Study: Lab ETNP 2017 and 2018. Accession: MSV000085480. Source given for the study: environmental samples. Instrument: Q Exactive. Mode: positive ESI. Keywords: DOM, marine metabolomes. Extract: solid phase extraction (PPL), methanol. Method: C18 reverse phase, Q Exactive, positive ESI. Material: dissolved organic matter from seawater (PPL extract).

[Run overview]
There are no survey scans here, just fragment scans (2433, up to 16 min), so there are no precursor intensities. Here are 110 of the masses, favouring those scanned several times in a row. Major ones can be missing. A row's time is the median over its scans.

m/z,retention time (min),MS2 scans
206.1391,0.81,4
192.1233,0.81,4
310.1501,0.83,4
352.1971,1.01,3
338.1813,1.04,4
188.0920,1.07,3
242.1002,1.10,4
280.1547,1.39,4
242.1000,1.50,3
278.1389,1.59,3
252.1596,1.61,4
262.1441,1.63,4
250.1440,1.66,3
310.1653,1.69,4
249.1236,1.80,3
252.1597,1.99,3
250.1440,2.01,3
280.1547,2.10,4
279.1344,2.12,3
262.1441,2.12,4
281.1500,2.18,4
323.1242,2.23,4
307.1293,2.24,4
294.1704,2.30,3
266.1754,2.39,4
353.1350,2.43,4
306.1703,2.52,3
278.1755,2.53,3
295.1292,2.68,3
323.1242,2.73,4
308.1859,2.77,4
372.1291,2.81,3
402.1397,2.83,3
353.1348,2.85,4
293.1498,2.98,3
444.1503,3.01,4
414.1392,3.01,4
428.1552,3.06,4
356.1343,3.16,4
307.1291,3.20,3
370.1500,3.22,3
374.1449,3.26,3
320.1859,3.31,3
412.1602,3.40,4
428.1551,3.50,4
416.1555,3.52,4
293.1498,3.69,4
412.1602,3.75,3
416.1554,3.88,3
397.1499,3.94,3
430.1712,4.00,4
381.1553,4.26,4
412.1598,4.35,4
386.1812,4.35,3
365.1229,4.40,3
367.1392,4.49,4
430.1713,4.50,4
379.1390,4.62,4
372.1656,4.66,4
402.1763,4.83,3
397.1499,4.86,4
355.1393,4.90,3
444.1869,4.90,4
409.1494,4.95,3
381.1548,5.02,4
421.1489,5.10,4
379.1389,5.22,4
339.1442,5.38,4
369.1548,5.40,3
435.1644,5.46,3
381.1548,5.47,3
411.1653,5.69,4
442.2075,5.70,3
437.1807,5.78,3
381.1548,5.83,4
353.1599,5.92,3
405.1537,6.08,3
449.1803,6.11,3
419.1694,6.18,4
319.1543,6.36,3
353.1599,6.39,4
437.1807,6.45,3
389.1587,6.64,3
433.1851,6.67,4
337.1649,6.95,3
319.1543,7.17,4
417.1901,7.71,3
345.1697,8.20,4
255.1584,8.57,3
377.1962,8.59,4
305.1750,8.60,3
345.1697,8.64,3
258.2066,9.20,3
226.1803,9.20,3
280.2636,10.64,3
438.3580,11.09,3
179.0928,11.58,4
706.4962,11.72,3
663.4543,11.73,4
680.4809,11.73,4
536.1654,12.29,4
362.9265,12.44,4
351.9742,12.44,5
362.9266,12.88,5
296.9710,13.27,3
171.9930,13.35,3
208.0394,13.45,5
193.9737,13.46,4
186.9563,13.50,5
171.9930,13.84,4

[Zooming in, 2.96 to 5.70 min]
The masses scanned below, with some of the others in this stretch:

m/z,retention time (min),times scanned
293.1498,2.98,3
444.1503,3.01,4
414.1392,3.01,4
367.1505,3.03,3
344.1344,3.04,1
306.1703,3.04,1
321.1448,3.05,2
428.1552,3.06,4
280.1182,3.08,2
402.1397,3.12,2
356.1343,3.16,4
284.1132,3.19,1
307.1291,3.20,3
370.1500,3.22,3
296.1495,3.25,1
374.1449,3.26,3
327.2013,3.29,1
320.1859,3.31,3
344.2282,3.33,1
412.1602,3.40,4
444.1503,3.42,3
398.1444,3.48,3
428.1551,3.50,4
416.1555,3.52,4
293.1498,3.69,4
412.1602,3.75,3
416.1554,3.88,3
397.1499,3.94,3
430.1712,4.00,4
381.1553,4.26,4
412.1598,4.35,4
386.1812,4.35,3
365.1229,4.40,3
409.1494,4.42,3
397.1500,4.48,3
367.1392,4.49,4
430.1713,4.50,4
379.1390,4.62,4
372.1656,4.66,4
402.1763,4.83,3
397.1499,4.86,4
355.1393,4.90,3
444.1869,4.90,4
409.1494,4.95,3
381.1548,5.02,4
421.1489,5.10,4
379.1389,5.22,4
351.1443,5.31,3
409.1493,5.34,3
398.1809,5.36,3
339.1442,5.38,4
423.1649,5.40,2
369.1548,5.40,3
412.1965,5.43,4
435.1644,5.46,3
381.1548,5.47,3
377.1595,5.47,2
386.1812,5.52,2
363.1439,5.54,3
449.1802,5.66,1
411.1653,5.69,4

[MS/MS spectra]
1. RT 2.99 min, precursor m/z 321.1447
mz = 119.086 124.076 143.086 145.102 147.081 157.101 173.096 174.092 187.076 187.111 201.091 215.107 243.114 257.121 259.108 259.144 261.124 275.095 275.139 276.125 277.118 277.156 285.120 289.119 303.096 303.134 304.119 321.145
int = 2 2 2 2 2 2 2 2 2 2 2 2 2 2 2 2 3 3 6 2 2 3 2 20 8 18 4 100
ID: Ion formula C16H21N2O5+; adduct and structure open. Confidence 0.96.
Peaks:
m/z 119.086 C9H11+
m/z 124.076 C7H10NO+ (C9H11NO4 lost)
m/z 143.086 C11H11+ (C5H10N2O5 lost)
m/z 145.102 C11H13+ (C5H8N2O5 lost)
m/z 147.081 C10H11O+ (C6H10N2O4 lost)
m/z 157.101 C12H13+ (C4H8N2O5 lost)
m/z 173.096 C12H13O+ (C4H8N2O4 lost)
m/z 174.092 C11H12NO+ (C5H9NO4 lost)
m/z 187.076 C12H11O2+ (C4H10N2O3 lost)
m/z 187.111 C13H15O+ (C3H6N2O4 lost)
m/z 201.091 C13H13O2+ (C3H8N2O3 lost)
m/z 215.107 C14H15O2+ (C2H6N2O3 lost)
m/z 243.114 C14H15N2O2+ (C2H6O3 lost)
m/z 259.108 C14H15N2O3+ (C2H6O2 lost)
m/z 259.144 C15H19N2O2+ (CH2O3 lost)
m/z 261.124 C14H17N2O3+ (C2H4O2 lost)
m/z 275.139 C15H19N2O3+ (CH2O2 lost)
m/z 277.118 C14H17N2O4+ (C2H4O lost)
m/z 277.156 C15H21N2O3+ (CO2 lost)
m/z 289.119 C15H17N2O4+ (CH4O lost)
m/z 303.134 C16H19N2O4+ (H2O lost)
m/z 304.119 C16H18NO5+ (NH3 lost)
m/z 321.145 C16H21N2O5+ (precursor)

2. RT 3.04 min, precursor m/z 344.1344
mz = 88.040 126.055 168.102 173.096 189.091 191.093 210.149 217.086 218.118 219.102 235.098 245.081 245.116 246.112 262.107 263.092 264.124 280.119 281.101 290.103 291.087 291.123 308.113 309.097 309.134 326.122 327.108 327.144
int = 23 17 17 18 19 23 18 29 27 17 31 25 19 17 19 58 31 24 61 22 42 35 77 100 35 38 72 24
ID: Ion formula C15H22NO8+; adduct and structure open. Confidence 1.00.
Peaks:
m/z 88.040 C3H6NO2+
m/z 126.055 C6H8NO2+
m/z 168.102 C9H14NO2+ (C6H8O6 lost)
m/z 173.096 C12H13O+ (C3H9NO7 lost)
m/z 189.091 C12H13O2+ (C3H9NO6 lost)
m/z 191.093 C8H15O5+ (C7H7NO3 lost)
m/z 210.149 C12H20NO2+ (C3H2O6 lost)
m/z 217.086 C13H13O3+
m/z 218.118 C13H16NO2+ (C2H6O6 lost)
m/z 219.102 C13H15O3+ (C2H7NO5 lost)
m/z 235.098 C13H15O4+ (C2H7NO4 lost)
m/z 245.081 C14H13O4+
m/z 246.112 C14H16NO3+
m/z 262.107 C14H16NO4+
m/z 263.092 C14H15O5+
m/z 264.124 C14H18NO4+ (CH4O4 lost)
m/z 280.119 C14H18NO5+ (CH2O2 + H2O lost)
m/z 290.103 C15H16NO5+ (3 H2O lost)
m/z 291.087 C15H15O6+ (2 H2O + NH3 lost)
m/z 308.113 C15H18NO6+ (2 H2O lost)
m/z 309.097 C15H17O7+ (H2O + NH3 lost)
m/z 327.108 C15H19O8+ (NH3 lost)

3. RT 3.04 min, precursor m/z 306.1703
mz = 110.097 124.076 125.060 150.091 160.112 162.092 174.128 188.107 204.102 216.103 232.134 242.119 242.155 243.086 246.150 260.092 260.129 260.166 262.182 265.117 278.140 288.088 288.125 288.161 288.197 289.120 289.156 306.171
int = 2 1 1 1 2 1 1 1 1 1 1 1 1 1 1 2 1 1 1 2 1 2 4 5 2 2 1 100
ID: Ion formula C17H24NO4+; adduct and structure open. Confidence 0.98.
Peaks:
m/z 110.097 C7H12N+ (C10H12O4 lost)
m/z 124.076 C7H10NO+ (C10H14O3 lost)
m/z 125.060 C7H9O2+ (C10H15NO2 lost)
m/z 150.091 C9H12NO+ (C8H12O3 lost)
m/z 160.112 C11H14N+ (C6H10O4 lost)
m/z 162.092 C10H12NO+ (C7H12O3 lost)
m/z 174.128 C12H16N+ (C5H8O4 lost)
m/z 188.107 C12H14NO+ (C5H10O3 lost)
m/z 204.102 C12H14NO2+ (C5H10O2 lost)
m/z 216.103 C13H14NO2+ (C4H10O2 lost)
m/z 232.134 C14H18NO2+ (C3H6O2 lost)
m/z 242.119 C15H16NO2+
m/z 242.155 C16H20NO+ (CH2O2 + H2O lost)
m/z 246.150 C15H20NO2+ (C2H4O2 lost)
m/z 260.129 C15H18NO3+ (C2H6O lost)
m/z 260.166 C16H22NO2+ (CH2O2 lost)
m/z 278.140 C15H20NO4+ (C2H4 lost)
m/z 288.161 C17H22NO3+ (H2O lost)
m/z 306.171 C17H24NO4+ (precursor)

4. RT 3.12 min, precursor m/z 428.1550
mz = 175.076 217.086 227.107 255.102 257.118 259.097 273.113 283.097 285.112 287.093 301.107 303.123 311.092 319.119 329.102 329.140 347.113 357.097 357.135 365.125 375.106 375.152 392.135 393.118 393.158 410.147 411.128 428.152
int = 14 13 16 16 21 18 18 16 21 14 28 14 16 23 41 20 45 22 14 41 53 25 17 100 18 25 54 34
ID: Ion formula C19H26NO10+; adduct and structure open. Confidence 0.99.
Peaks:
m/z 175.076 C11H11O2+
m/z 217.086 C13H13O3+
m/z 227.107 C15H15O2+
m/z 255.102 C16H15O3+
m/z 257.118 C16H17O3+ (C3H9NO7 lost)
m/z 259.097 C15H15O4+ (C4H11NO6 lost)
m/z 273.113 C16H17O4+ (C3H9NO6 lost)
m/z 283.097 C17H15O4+
m/z 285.112 C17H17O4+
m/z 287.093 C16H15O5+
m/z 301.107 C17H17O5+
m/z 303.123 C17H19O5+ (C2H7NO5 lost)
m/z 311.092 C18H15O5+
m/z 319.119 C17H19O6+ (C2H7NO4 lost)
m/z 329.102 C18H17O6+
m/z 347.113 C18H19O7+
m/z 357.097 C19H17O7+
m/z 365.125 C18H21O8+ (CH5NO2 lost)
m/z 375.152 C16H25NO9+•
m/z 392.135 C19H22NO8+ (2 H2O lost)
m/z 393.118 C19H21O9+ (H2O + NH3 lost)
m/z 411.128 C19H23O10+ (NH3 lost)
m/z 428.152 C19H26NO10+ (precursor)

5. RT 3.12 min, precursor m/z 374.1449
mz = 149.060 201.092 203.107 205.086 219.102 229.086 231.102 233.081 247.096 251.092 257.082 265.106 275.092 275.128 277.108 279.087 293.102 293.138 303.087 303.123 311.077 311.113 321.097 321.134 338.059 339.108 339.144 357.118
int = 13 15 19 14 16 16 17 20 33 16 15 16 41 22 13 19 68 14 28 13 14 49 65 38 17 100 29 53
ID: Ion formula C16H24NO9+; adduct and structure open. Confidence 1.00.
Peaks:
m/z 149.060 C9H9O2+
m/z 201.092 C13H13O2+
m/z 203.107 C13H15O2+ (C3H9NO7 lost)
m/z 205.086 C12H13O3+ (C4H11NO6 lost)
m/z 219.102 C13H15O3+ (C3H9NO6 lost)
m/z 229.086 C14H13O3+
m/z 231.102 C14H15O3+
m/z 233.081 C13H13O4+
m/z 247.096 C14H15O4+
m/z 251.092 C13H15O5+ (C3H9NO4 lost)
m/z 257.082 C15H13O4+
m/z 265.106 C14H17O5+ (C2H7NO4 lost)
m/z 275.092 C15H15O5+
m/z 277.108 C15H17O5+
m/z 279.087 C14H15O6+
m/z 293.102 C15H17O6+
m/z 303.087 C16H15O6+
m/z 311.077 C14H15O8+
m/z 311.113 C15H19O7+ (CH5NO2 lost)
m/z 321.097 C16H17O7+ (2 H2O + NH3 lost)
m/z 339.108 C16H19O8+ (H2O + NH3 lost)
m/z 357.118 C16H21O9+ (NH3 lost)

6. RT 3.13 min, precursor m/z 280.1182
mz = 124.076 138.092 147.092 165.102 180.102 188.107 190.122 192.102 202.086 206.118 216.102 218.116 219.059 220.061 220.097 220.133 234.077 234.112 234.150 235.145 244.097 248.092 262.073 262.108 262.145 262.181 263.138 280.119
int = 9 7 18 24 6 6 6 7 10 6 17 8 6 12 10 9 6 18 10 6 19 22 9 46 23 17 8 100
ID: Ion formula C14H18NO5+; adduct and structure open. Confidence 0.97.
Peaks:
m/z 124.076 C7H10NO+ (C7H8O4 lost)
m/z 138.092 C8H12NO+ (C6H6O4 lost)
m/z 180.102 C10H14NO2+ (C4H4O3 lost)
m/z 188.107 C12H14NO+ (C2H4O4 lost)
m/z 190.122 C12H16NO+ (C2H2O4 lost)
m/z 192.102 C11H14NO2+ (C3H4O3 lost)
m/z 202.086 C12H12NO2+ (C2H6O3 lost)
m/z 206.118 C12H16NO2+ (C2H2O3 lost)
m/z 216.102 C13H14NO2+ (CH2O2 + H2O lost)
m/z 220.061 C11H10NO4+ (C3H8O lost)
m/z 220.097 C12H14NO3+ (C2H4O2 lost)
m/z 234.077 C12H12NO4+ (C2H6O lost)
m/z 234.112 C13H16NO3+ (CH2O2 lost)
m/z 244.097 C14H14NO3+ (2 H2O lost)
m/z 248.092 C13H14NO4+ (CH4O lost)
m/z 262.108 C14H16NO4+ (H2O lost)
m/z 280.119 C14H18NO5+ (precursor)

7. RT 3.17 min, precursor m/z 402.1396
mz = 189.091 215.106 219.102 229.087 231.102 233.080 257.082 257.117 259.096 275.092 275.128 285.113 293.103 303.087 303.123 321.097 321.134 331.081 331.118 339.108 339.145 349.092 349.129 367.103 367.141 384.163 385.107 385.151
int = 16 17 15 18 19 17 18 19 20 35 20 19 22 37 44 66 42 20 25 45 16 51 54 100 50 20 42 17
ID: Likely formula C17H20O10 ([M+NH4]+, ion C17H24NO10+). Confidence 0.95.
Peaks:
m/z 189.091 C12H13O2+
m/z 219.102 C13H15O3+ (C4H9NO7 lost)
m/z 229.087 C14H13O3+
m/z 231.102 C14H15O3+ (C3H9NO7 lost)
m/z 257.082 C15H13O4+
m/z 257.117 C16H17O3+
m/z 259.096 C15H15O4+
m/z 275.092 C15H15O5+
m/z 275.128 C16H19O4+ (CH5NO6 lost)
m/z 293.103 C15H17O6+ (C2H7NO4 lost)
m/z 303.087 C16H15O6+
m/z 321.097 C16H17O7+
m/z 331.081 C17H15O7+
m/z 339.108 C16H19O8+ (CH5NO2 lost)
m/z 349.092 C17H17O8+ (2 H2O + NH3 lost)
m/z 367.103 C17H19O9+ (H2O + NH3 lost)

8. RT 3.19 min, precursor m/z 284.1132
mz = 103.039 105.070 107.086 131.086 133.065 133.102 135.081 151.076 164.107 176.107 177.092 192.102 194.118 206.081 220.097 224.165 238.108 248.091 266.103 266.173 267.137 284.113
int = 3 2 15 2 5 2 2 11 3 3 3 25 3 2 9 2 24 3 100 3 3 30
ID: Ion formula C13H18NO6+; adduct and structure open. Confidence 1.00.
Peaks:
m/z 107.086 C8H11+ (C5H7NO6 lost)
m/z 133.065 C9H9O+ (C4H9NO5 lost)
m/z 151.076 C9H11O2+ (C4H7NO4 lost)
m/z 192.102 C11H14NO2+ (C2H4O4 lost)
m/z 220.097 C12H14NO3+ (CH2O2 + H2O lost)
m/z 238.108 C12H16NO4+ (CH2O2 lost)
m/z 266.103 C13H16NO5+ (H2O lost)
m/z 284.113 C13H18NO6+ (precursor)

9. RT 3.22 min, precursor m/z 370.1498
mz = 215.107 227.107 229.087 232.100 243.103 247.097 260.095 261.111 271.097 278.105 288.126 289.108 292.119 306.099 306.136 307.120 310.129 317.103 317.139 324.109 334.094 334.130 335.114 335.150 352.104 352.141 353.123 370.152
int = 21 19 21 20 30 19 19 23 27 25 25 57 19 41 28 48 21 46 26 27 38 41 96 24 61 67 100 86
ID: Ion formula C17H24NO8+; adduct and structure open. Confidence 1.00.
Peaks:
m/z 215.107 C14H15O2+ (C3H9NO6 lost)
m/z 227.107 C15H15O2+
m/z 243.103 C15H15O3+
m/z 247.097 C14H15O4+ (C3H9NO4 lost)
m/z 271.097 C16H15O4+
m/z 289.108 C16H17O5+
m/z 292.119 C15H18NO5+ (C2H6O3 lost)
m/z 310.129 C15H20NO6+ (C2H4O2 lost)
m/z 317.103 C17H17O6+ (2 H2O + NH3 lost)
m/z 324.109 C15H18NO7+ (C2H6O lost)
m/z 335.114 C17H19O7+ (H2O + NH3 lost)
m/z 353.123 C17H21O8+ (NH3 lost)
m/z 370.152 C17H24NO8+ (precursor)

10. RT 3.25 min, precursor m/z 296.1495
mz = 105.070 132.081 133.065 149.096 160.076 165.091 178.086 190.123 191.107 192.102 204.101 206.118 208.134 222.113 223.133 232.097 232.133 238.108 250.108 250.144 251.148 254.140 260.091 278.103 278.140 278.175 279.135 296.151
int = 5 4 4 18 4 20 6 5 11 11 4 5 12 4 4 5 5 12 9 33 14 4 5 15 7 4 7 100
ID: Likely formula C15H21NO5 ([M+H]+, ion C15H22NO5+). Confidence 0.89.
Peaks:
m/z 105.070 C8H9+ (C7H13NO5 lost)
m/z 132.081 C9H10N+ (C6H12O5 lost)
m/z 133.065 C9H9O+ (C6H13NO4 lost)
m/z 149.096 C10H13O+ (C5H9NO4 lost)
m/z 160.076 C10H10NO+ (C5H12O4 lost)
m/z 165.091 C10H13O2+ (C5H9NO3 lost)
m/z 178.086 C10H12NO2+ (C5H10O3 lost)
m/z 190.123 C12H16NO+ (C3H6O4 lost)
m/z 191.107 C12H15O2+ (C3H7NO3 lost)
m/z 192.102 C11H14NO2+ (C4H8O3 lost)
m/z 204.101 C12H14NO2+ (C3H8O3 lost)
m/z 206.118 C12H16NO2+ (C3H6O3 lost)
m/z 208.134 C12H18NO2+ (C3H4O3 lost)
m/z 222.113 C12H16NO3+ (C3H6O2 lost)
m/z 223.133 C13H19O3+ (C2H3NO2 lost)
m/z 232.097 C13H14NO3+
m/z 232.133 C14H18NO2+ (CH2O2 + H2O lost)
m/z 238.108 C12H16NO4+ (C3H6O lost)
m/z 250.108 C13H16NO4+ (C2H6O lost)
m/z 250.144 C14H20NO3+ (CH2O2 lost)
m/z 254.140 C13H20NO4+ (C2H2O lost)
m/z 278.140 C15H20NO4+ (H2O lost)
m/z 296.151 C15H22NO5+ (precursor)

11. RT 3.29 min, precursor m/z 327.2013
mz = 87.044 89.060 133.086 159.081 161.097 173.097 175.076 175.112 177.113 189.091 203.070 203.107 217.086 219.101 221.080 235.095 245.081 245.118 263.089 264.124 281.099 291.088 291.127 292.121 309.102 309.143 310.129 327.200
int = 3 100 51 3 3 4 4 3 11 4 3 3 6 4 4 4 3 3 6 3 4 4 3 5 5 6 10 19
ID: Likely heptaethylene glycol, OCCOCCOCCOCCOCCOCCOCCO or a close isomer (C14H30O8, [M+H]+). Confidence 0.70.
Peaks:
m/z 89.060 C4H9O2+
m/z 133.086 C6H13O3+ (C8H18O5 lost)
m/z 175.076 C11H11O2+
m/z 177.113 C8H17O4+ (C6H14O4 lost)
m/z 327.200 C14H31O8+ (precursor)
Ranked candidates for C14H30O8 [M+H]+:
heptaethylene glycol, OCCOCCOCCOCCOCCOCCOCCO (0.14)
none of these (0.86)

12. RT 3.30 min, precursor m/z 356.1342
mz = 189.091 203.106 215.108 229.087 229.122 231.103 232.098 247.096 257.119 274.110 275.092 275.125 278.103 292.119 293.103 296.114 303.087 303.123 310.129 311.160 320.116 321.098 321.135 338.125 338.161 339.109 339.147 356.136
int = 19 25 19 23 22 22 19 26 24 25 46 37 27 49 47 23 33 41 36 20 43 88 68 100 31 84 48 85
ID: Ion formula C16H22NO8+; adduct and structure open. Confidence 0.94.
Peaks:
m/z 189.091 C12H13O2+ (C4H9NO6 lost)
m/z 203.106 C13H15O2+ (C3H7NO6 lost)
m/z 215.108 C14H15O2+ (C2H7NO6 lost)
m/z 229.087 C14H13O3+
m/z 229.122 C15H17O2+ (CH5NO6 lost)
m/z 231.103 C14H15O3+ (C2H7NO5 lost)
m/z 247.096 C14H15O4+ (C2H7NO4 lost)
m/z 275.092 C15H15O5+
m/z 278.103 C14H16NO5+ (C2H6O3 lost)
m/z 292.119 C15H18NO5+ (CH2O2 + H2O lost)
m/z 293.103 C15H17O6+ (CH5NO2 lost)
m/z 296.114 C14H18NO6+ (C2H4O2 lost)
m/z 303.087 C16H15O6+ (2 H2O + NH3 lost)
m/z 310.129 C15H20NO6+ (CH2O2 lost)
m/z 321.098 C16H17O7+ (H2O + NH3 lost)
m/z 338.125 C16H20NO7+ (H2O lost)
m/z 356.136 C16H22NO8+ (precursor)

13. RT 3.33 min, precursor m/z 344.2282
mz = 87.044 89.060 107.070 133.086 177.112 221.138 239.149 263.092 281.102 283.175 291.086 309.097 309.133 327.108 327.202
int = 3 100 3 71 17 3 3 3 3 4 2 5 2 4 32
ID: Elutes with scan 11, and together they fit one molecule, C14H30O8, as [M+H]+ there and [M+NH4]+ here. C14H30O8, seen as [M+NH4]+; assigned to heptaethylene glycol, OCCOCCOCCOCCOCCOCCOCCO. Confidence 0.95.
Peaks:
m/z 89.060 C4H9O2+ from *CCOCCO
m/z 133.086 C6H13O3+ from *CCOCCOCCO
m/z 177.112 C8H17O4+ from *CCOCCOCCOCCO
m/z 327.202 C14H31O8+ (NH3 lost)
Ranked candidates for C14H30O8 [M+NH4]+:
heptaethylene glycol, OCCOCCOCCOCCOCCOCCOCCO (0.95)
none of these (0.05)

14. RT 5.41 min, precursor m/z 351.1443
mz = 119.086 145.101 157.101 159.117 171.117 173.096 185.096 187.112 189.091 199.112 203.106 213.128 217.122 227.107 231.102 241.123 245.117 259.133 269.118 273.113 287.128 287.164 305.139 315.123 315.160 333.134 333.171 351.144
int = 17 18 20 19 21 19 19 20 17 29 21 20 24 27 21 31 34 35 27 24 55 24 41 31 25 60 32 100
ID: Ion formula C18H23O7+; adduct and structure open. Confidence 1.00.
Peaks:
m/z 119.086 C9H11+
m/z 145.101 C11H13+
m/z 157.101 C12H13+ (C6H10O7 lost)
m/z 159.117 C12H15+ (C6H8O7 lost)
m/z 171.117 C13H15+ (C5H8O7 lost)
m/z 173.096 C12H13O+ (C6H10O6 lost)
m/z 185.096 C13H13O+ (C5H10O6 lost)
m/z 187.112 C13H15O+ (C5H8O6 lost)
m/z 189.091 C12H13O2+ (C6H10O5 lost)
m/z 199.112 C14H15O+ (C4H8O6 lost)
m/z 203.106 C13H15O2+ (C5H8O5 lost)
m/z 213.128 C15H17O+ (C3H6O6 lost)
m/z 217.122 C14H17O2+ (C4H6O5 lost)
m/z 227.107 C15H15O2+ (C3H8O5 lost)
m/z 231.102 C14H15O3+ (C4H8O4 lost)
m/z 241.123 C16H17O2+ (C2H6O5 lost)
m/z 245.117 C15H17O3+ (C3H6O4 lost)
m/z 259.133 C16H19O3+ (C2H4O4 lost)
m/z 269.118 C17H17O3+
m/z 273.113 C16H17O4+ (C2H6O3 lost)
m/z 287.128 C17H19O4+ (CH2O2 + H2O lost)
m/z 305.139 C17H21O5+ (CH2O2 lost)
m/z 315.123 C18H19O5+ (2 H2O lost)
m/z 333.134 C18H21O6+ (H2O lost)
m/z 351.144 C18H23O7+ (precursor)

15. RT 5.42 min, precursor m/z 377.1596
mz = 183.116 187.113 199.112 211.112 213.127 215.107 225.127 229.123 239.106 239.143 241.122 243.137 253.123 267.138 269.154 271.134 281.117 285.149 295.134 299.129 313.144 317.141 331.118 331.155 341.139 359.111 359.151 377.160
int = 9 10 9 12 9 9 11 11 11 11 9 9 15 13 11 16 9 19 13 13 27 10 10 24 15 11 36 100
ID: Ion formula C20H25O7+; adduct and structure open. Confidence 1.00.
Peaks:
m/z 183.116 C14H15+ (C6H10O7 lost)
m/z 187.113 C13H15O+ (C7H10O6 lost)
m/z 199.112 C14H15O+ (C6H10O6 lost)
m/z 211.112 C15H15O+ (C5H10O6 lost)
m/z 213.127 C15H17O+ (C5H8O6 lost)
m/z 215.107 C14H15O2+ (C6H10O5 lost)
m/z 225.127 C16H17O+ (C4H8O6 lost)
m/z 229.123 C15H17O2+ (C5H8O5 lost)
m/z 239.143 C17H19O+ (C3H6O6 lost)
m/z 241.122 C16H17O2+ (C4H8O5 lost)
m/z 243.137 C16H19O2+ (C4H6O5 lost)
m/z 253.123 C17H17O2+ (C3H8O5 lost)
m/z 267.138 C18H19O2+ (C2H6O5 lost)
m/z 269.154 C18H21O2+ (C2H4O5 lost)
m/z 271.134 C17H19O3+ (C3H6O4 lost)
m/z 281.117 C18H17O3+
m/z 285.149 C18H21O3+ (C2H4O4 lost)
m/z 295.134 C19H19O3+
m/z 299.129 C18H19O4+ (C2H6O3 lost)
m/z 313.144 C19H21O4+ (CH2O2 + H2O lost)
m/z 331.118 C18H19O6+ (C2H6O lost)
m/z 331.155 C19H23O5+ (CH2O2 lost)
m/z 341.139 C20H21O5+ (2 H2O lost)
m/z 359.151 C20H23O6+ (H2O lost)
m/z 377.160 C20H25O7+ (precursor)

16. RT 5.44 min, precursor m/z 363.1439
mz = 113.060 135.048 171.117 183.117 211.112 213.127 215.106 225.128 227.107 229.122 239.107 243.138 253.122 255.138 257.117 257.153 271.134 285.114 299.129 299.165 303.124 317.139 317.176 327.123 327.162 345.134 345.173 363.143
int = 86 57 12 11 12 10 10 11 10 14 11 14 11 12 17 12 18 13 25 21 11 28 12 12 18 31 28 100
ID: Ion formula C19H23O7+; adduct and structure open. May be an in-source fragment. Confidence 0.99.
Peaks:
m/z 113.060 C6H9O2+
m/z 171.117 C13H15+ (C6H8O7 lost)
m/z 183.117 C14H15+ (C5H8O7 lost)
m/z 211.112 C15H15O+ (C4H8O6 lost)
m/z 213.127 C15H17O+ (C4H6O6 lost)
m/z 215.106 C14H15O2+ (C5H8O5 lost)
m/z 225.128 C16H17O+ (C3H6O6 lost)
m/z 227.107 C15H15O2+ (C4H8O5 lost)
m/z 229.122 C15H17O2+ (C4H6O5 lost)
m/z 239.107 C16H15O2+ (C3H8O5 lost)
m/z 243.138 C16H19O2+ (C3H4O5 lost)
m/z 253.122 C17H17O2+ (C2H6O5 lost)
m/z 255.138 C17H19O2+ (C2H4O5 lost)
m/z 257.117 C16H17O3+ (C3H6O4 lost)
m/z 257.153 C17H21O2+ (C2H2O5 lost)
m/z 271.134 C17H19O3+ (C2H4O4 lost)
m/z 299.129 C18H19O4+ (CH2O2 + H2O lost)
m/z 303.124 C17H19O5+ (C2H4O2 lost)
m/z 317.139 C18H21O5+ (CH2O2 lost)
m/z 327.123 C19H19O5+ (2 H2O lost)
m/z 345.134 C19H21O6+ (H2O lost)
m/z 363.143 C19H23O7+ (precursor)

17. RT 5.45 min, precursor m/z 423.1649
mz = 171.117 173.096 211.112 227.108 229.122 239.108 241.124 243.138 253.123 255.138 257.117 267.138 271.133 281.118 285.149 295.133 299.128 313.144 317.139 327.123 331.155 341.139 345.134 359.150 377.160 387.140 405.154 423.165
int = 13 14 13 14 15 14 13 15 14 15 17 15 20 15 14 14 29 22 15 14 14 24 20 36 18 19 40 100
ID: Likely formula C21H26O9 ([M+H]+, ion C21H27O9+). Confidence 0.86.
Peaks:
m/z 171.117 C13H15+
m/z 173.096 C12H13O+
m/z 211.112 C15H15O+
m/z 227.108 C15H15O2+ (C6H12O7 lost)
m/z 229.122 C15H17O2+ (C6H10O7 lost)
m/z 239.108 C16H15O2+ (C5H12O7 lost)
m/z 241.124 C16H17O2+ (C5H10O7 lost)
m/z 243.138 C16H19O2+ (C5H8O7 lost)
m/z 253.123 C17H17O2+ (C4H10O7 lost)
m/z 255.138 C17H19O2+ (C4H8O7 lost)
m/z 267.138 C18H19O2+ (C3H8O7 lost)
m/z 271.133 C17H19O3+ (C4H8O6 lost)
m/z 281.118 C18H17O3+
m/z 285.149 C18H21O3+ (C3H6O6 lost)
m/z 295.133 C19H19O3+
m/z 299.128 C18H19O4+ (C3H8O5 lost)
m/z 313.144 C19H21O4+ (C2H6O5 lost)
m/z 317.139 C18H21O5+ (C3H6O4 lost)
m/z 327.123 C19H19O5+
m/z 331.155 C19H23O5+ (C2H4O4 lost)
m/z 341.139 C20H21O5+
m/z 345.134 C19H21O6+ (C2H6O3 lost)
m/z 359.150 C20H23O6+ (CH2O2 + H2O lost)
m/z 377.160 C20H25O7+ (CH2O2 lost)
m/z 405.154 C21H25O8+ (H2O lost)
m/z 423.165 C21H27O9+ (precursor)

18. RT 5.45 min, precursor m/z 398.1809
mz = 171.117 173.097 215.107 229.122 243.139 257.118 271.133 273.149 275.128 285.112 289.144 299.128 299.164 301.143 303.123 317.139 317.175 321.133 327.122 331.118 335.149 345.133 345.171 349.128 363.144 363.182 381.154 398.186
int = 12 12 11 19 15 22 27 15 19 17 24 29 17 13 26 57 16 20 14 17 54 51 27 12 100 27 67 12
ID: Likely formula C19H24O8 ([M+NH4]+, ion C19H28NO8+). Confidence 0.98.
Peaks:
m/z 171.117 C13H15+
m/z 173.097 C12H13O+
m/z 215.107 C14H15O2+ (C5H13NO6 lost)
m/z 229.122 C15H17O2+ (C4H11NO6 lost)
m/z 243.139 C16H19O2+ (C3H9NO6 lost)
m/z 257.118 C16H17O3+
m/z 271.133 C17H19O3+
m/z 273.149 C17H21O3+ (C2H7NO5 lost)
m/z 275.128 C16H19O4+ (C3H9NO4 lost)
m/z 285.112 C17H17O4+
m/z 289.144 C17H21O4+ (C2H7NO4 lost)
m/z 299.128 C18H19O4+
m/z 301.143 C18H21O4+
m/z 303.123 C17H19O5+
m/z 317.139 C18H21O5+
m/z 321.133 C17H21O6+ (C2H7NO2 lost)
m/z 327.122 C19H19O5+
m/z 331.118 C18H19O6+
m/z 335.149 C18H23O6+ (CH5NO2 lost)
m/z 345.133 C19H21O6+ (2 H2O + NH3 lost)
m/z 349.128 C18H21O7+
m/z 363.144 C19H23O7+ (H2O + NH3 lost)
m/z 381.154 C19H25O8+ (NH3 lost)
m/z 398.186 C19H28NO8+ (precursor)

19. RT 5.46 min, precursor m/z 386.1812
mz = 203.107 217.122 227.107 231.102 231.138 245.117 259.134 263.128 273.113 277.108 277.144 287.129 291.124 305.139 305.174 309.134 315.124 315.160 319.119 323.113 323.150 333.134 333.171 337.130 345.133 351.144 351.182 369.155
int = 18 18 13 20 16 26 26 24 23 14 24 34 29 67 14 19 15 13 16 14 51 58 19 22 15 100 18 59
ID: Likely formula C18H24O8 ([M+NH4]+, ion C18H28NO8+). Confidence 0.99.
Peaks:
m/z 203.107 C13H15O2+ (C5H13NO6 lost)
m/z 217.122 C14H17O2+ (C4H11NO6 lost)
m/z 227.107 C15H15O2+
m/z 231.138 C15H19O2+ (C3H9NO6 lost)
m/z 245.117 C15H17O3+
m/z 259.134 C16H19O3+
m/z 263.128 C15H19O4+ (C3H9NO4 lost)
m/z 273.113 C16H17O4+
m/z 277.108 C15H17O5+
m/z 277.144 C16H21O4+ (C2H7NO4 lost)
m/z 287.129 C17H19O4+
m/z 291.124 C16H19O5+
m/z 305.139 C17H21O5+
m/z 309.134 C16H21O6+ (C2H7NO2 lost)
m/z 315.124 C18H19O5+
m/z 319.119 C17H19O6+
m/z 323.113 C16H19O7+
m/z 323.150 C17H23O6+ (CH5NO2 lost)
m/z 333.134 C18H21O6+ (2 H2O + NH3 lost)
m/z 351.144 C18H23O7+ (H2O + NH3 lost)
m/z 369.155 C18H25O8+ (NH3 lost)

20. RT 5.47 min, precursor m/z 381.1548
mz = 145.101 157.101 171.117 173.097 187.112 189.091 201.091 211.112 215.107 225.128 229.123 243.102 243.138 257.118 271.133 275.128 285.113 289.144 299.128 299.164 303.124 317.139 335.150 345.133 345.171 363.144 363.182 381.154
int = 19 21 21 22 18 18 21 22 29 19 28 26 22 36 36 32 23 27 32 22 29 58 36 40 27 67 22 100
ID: Ion formula C19H25O8+; adduct and structure open. Confidence 1.00.
Peaks:
m/z 145.101 C11H13+
m/z 157.101 C12H13+
m/z 171.117 C13H15+
m/z 173.097 C12H13O+
m/z 187.112 C13H15O+ (C6H10O7 lost)
m/z 189.091 C12H13O2+ (C7H12O6 lost)
m/z 201.091 C13H13O2+ (C6H12O6 lost)
m/z 211.112 C15H15O+ (C4H10O7 lost)
m/z 215.107 C14H15O2+ (C5H10O6 lost)
m/z 225.128 C16H17O+ (C3H8O7 lost)
m/z 229.123 C15H17O2+ (C4H8O6 lost)
m/z 243.102 C15H15O3+ (C4H10O5 lost)
m/z 243.138 C16H19O2+ (C3H6O6 lost)
m/z 257.118 C16H17O3+ (C3H8O5 lost)
m/z 271.133 C17H19O3+ (C2H6O5 lost)
m/z 275.128 C16H19O4+ (C3H6O4 lost)
m/z 285.113 C17H17O4+
m/z 289.144 C17H21O4+ (C2H4O4 lost)
m/z 299.128 C18H19O4+
m/z 303.124 C17H19O5+ (C2H6O3 lost)
m/z 317.139 C18H21O5+ (CH2O2 + H2O lost)
m/z 335.150 C18H23O6+ (CH2O2 lost)
m/z 345.133 C19H21O6+ (2 H2O lost)
m/z 363.144 C19H23O7+ (H2O lost)
m/z 381.154 C19H25O8+ (precursor)

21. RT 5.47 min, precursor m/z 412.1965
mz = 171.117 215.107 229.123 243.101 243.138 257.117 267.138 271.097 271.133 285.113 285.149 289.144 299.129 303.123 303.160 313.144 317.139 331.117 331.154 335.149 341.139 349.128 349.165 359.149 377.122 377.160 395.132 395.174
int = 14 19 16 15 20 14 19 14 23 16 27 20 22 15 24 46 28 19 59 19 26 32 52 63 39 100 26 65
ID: Likely formula C20H26O8 ([M+NH4]+, ion C20H30NO8+). Confidence 0.96.
Peaks:
m/z 171.117 C13H15+
m/z 215.107 C14H15O2+ (C6H15NO6 lost)
m/z 229.123 C15H17O2+ (C5H13NO6 lost)
m/z 243.138 C16H19O2+ (C4H11NO6 lost)
m/z 267.138 C18H19O2+
m/z 271.133 C17H19O3+
m/z 285.113 C17H17O4+
m/z 285.149 C18H21O3+
m/z 289.144 C17H21O4+ (C3H9NO4 lost)
m/z 299.129 C18H19O4+
m/z 303.123 C17H19O5+
m/z 303.160 C18H23O4+ (C2H7NO4 lost)
m/z 313.144 C19H21O4+
m/z 317.139 C18H21O5+
m/z 331.117 C18H19O6+
m/z 331.154 C19H23O5+
m/z 335.149 C18H23O6+ (C2H7NO2 lost)
m/z 341.139 C20H21O5+
m/z 349.128 C18H21O7+
m/z 349.165 C19H25O6+ (CH5NO2 lost)
m/z 359.149 C20H23O6+ (2 H2O + NH3 lost)
m/z 377.160 C20H25O7+ (H2O + NH3 lost)

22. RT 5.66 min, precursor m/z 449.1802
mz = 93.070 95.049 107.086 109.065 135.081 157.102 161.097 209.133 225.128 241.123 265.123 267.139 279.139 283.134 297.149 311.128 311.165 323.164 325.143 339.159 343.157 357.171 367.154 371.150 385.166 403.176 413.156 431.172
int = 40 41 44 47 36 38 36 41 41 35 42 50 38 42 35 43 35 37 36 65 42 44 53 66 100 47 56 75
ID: Ion formula probably C23H29O9+. Confidence 0.62.
Peaks:
m/z 93.070 C7H9+
m/z 95.049 C6H7O+
m/z 107.086 C8H11+
m/z 109.065 C7H9O+
m/z 135.081 C9H11O+
m/z 157.102 C12H13+
m/z 161.097 C11H13O+
m/z 209.133 C16H17+
m/z 225.128 C16H17O+
m/z 241.123 C16H17O2+
m/z 265.123 C18H17O2+ (C5H12O7 lost)
m/z 267.139 C18H19O2+ (C5H10O7 lost)
m/z 279.139 C19H19O2+ (C4H10O7 lost)
m/z 283.134 C18H19O3+ (C5H10O6 lost)
m/z 297.149 C19H21O3+ (C4H8O6 lost)
m/z 311.128 C19H19O4+ (C4H10O5 lost)
m/z 311.165 C20H23O3+ (C3H6O6 lost)
m/z 323.164 C21H23O3+ (C2H6O6 lost)
m/z 325.143 C20H21O4+ (C3H8O5 lost)
m/z 339.159 C21H23O4+ (C2H6O5 lost)
m/z 357.171 C21H25O5+ (C2H4O4 lost)
m/z 367.154 C22H23O5+
m/z 371.150 C21H23O6+ (C2H6O3 lost)
m/z 385.166 C22H25O6+ (CH2O2 + H2O lost)
m/z 403.176 C22H27O7+ (CH2O2 lost)
m/z 431.172 C23H27O8+ (H2O lost)

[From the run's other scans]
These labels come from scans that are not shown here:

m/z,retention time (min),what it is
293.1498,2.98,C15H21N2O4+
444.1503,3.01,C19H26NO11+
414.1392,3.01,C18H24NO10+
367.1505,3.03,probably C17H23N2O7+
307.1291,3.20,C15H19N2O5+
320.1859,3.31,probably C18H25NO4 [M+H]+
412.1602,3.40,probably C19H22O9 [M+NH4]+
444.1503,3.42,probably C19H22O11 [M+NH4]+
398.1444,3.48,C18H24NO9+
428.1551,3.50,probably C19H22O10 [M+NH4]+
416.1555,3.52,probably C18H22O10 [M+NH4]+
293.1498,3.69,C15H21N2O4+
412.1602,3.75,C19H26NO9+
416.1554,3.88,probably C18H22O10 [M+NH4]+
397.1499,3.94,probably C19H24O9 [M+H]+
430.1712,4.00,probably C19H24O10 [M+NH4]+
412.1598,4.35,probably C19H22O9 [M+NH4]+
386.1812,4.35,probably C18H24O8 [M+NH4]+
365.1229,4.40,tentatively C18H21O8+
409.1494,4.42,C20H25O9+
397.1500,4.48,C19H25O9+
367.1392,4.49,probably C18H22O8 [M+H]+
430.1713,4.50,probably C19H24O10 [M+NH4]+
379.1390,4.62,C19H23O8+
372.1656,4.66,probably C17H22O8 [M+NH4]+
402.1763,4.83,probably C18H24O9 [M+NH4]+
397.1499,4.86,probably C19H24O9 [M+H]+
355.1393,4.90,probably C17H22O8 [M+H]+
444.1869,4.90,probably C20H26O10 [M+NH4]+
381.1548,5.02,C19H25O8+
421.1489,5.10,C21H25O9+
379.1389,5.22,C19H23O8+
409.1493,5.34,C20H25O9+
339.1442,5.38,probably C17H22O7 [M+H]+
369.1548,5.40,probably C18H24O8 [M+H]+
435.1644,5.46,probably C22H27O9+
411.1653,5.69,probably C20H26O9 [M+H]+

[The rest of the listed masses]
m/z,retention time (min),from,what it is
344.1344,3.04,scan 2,C15H22NO8+
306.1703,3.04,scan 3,C17H24NO4+
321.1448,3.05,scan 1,C16H21N2O5+
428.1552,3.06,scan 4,C19H26NO10+
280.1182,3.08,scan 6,C14H18NO5+
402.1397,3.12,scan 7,probably C17H20O10 [M+NH4]+
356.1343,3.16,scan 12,C16H22NO8+
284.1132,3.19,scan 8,C13H18NO6+
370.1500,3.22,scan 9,C17H24NO8+
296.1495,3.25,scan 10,probably C15H21NO5 [M+H]+
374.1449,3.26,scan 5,C16H24NO9+
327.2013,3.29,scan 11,"likely heptaethylene glycol or an isomer, C14H30O8 [M+H]+, usually a lab contaminant"
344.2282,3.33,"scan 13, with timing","probably [M+NH4]+ of the molecule that gives 327.2013 (likely heptaethylene glycol or an isomer), usually a lab contaminant"
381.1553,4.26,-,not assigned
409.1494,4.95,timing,probably [M+H-H2O]+ of the molecule that gives 444.1869 (C20H26O10)
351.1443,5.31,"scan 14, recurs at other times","C18H23O7+ (perhaps background, or a peak's tail)"
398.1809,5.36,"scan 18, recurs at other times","probably C19H24O8 [M+NH4]+ (perhaps background, or a peak's tail)"
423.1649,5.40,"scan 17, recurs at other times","probably C21H26O9 [M+H]+ (perhaps background, or a peak's tail)"
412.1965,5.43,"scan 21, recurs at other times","probably C20H26O8 [M+NH4]+ (perhaps background, or a peak's tail)"
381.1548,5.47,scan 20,C19H25O8+
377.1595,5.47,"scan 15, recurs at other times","C20H25O7+ (perhaps background, or a peak's tail)"
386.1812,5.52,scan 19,probably C18H24O8 [M+NH4]+
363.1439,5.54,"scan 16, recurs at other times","C19H23O7+ (perhaps background, or a peak's tail)"
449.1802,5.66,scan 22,tentatively C23H29O9+

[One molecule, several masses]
- At 3.29 min, 2 masses probably come from one molecule, likely heptaethylene glycol or an isomer (C14H30O8), usually a lab contaminant: 327.2013 [M+H]+ and 344.2282 [M+NH4]+.
- At 4.90 min, 2 masses probably come from one molecule, C20H26O10: 444.1869 [M+NH4]+ and 409.1494 [M+H-H2O]+.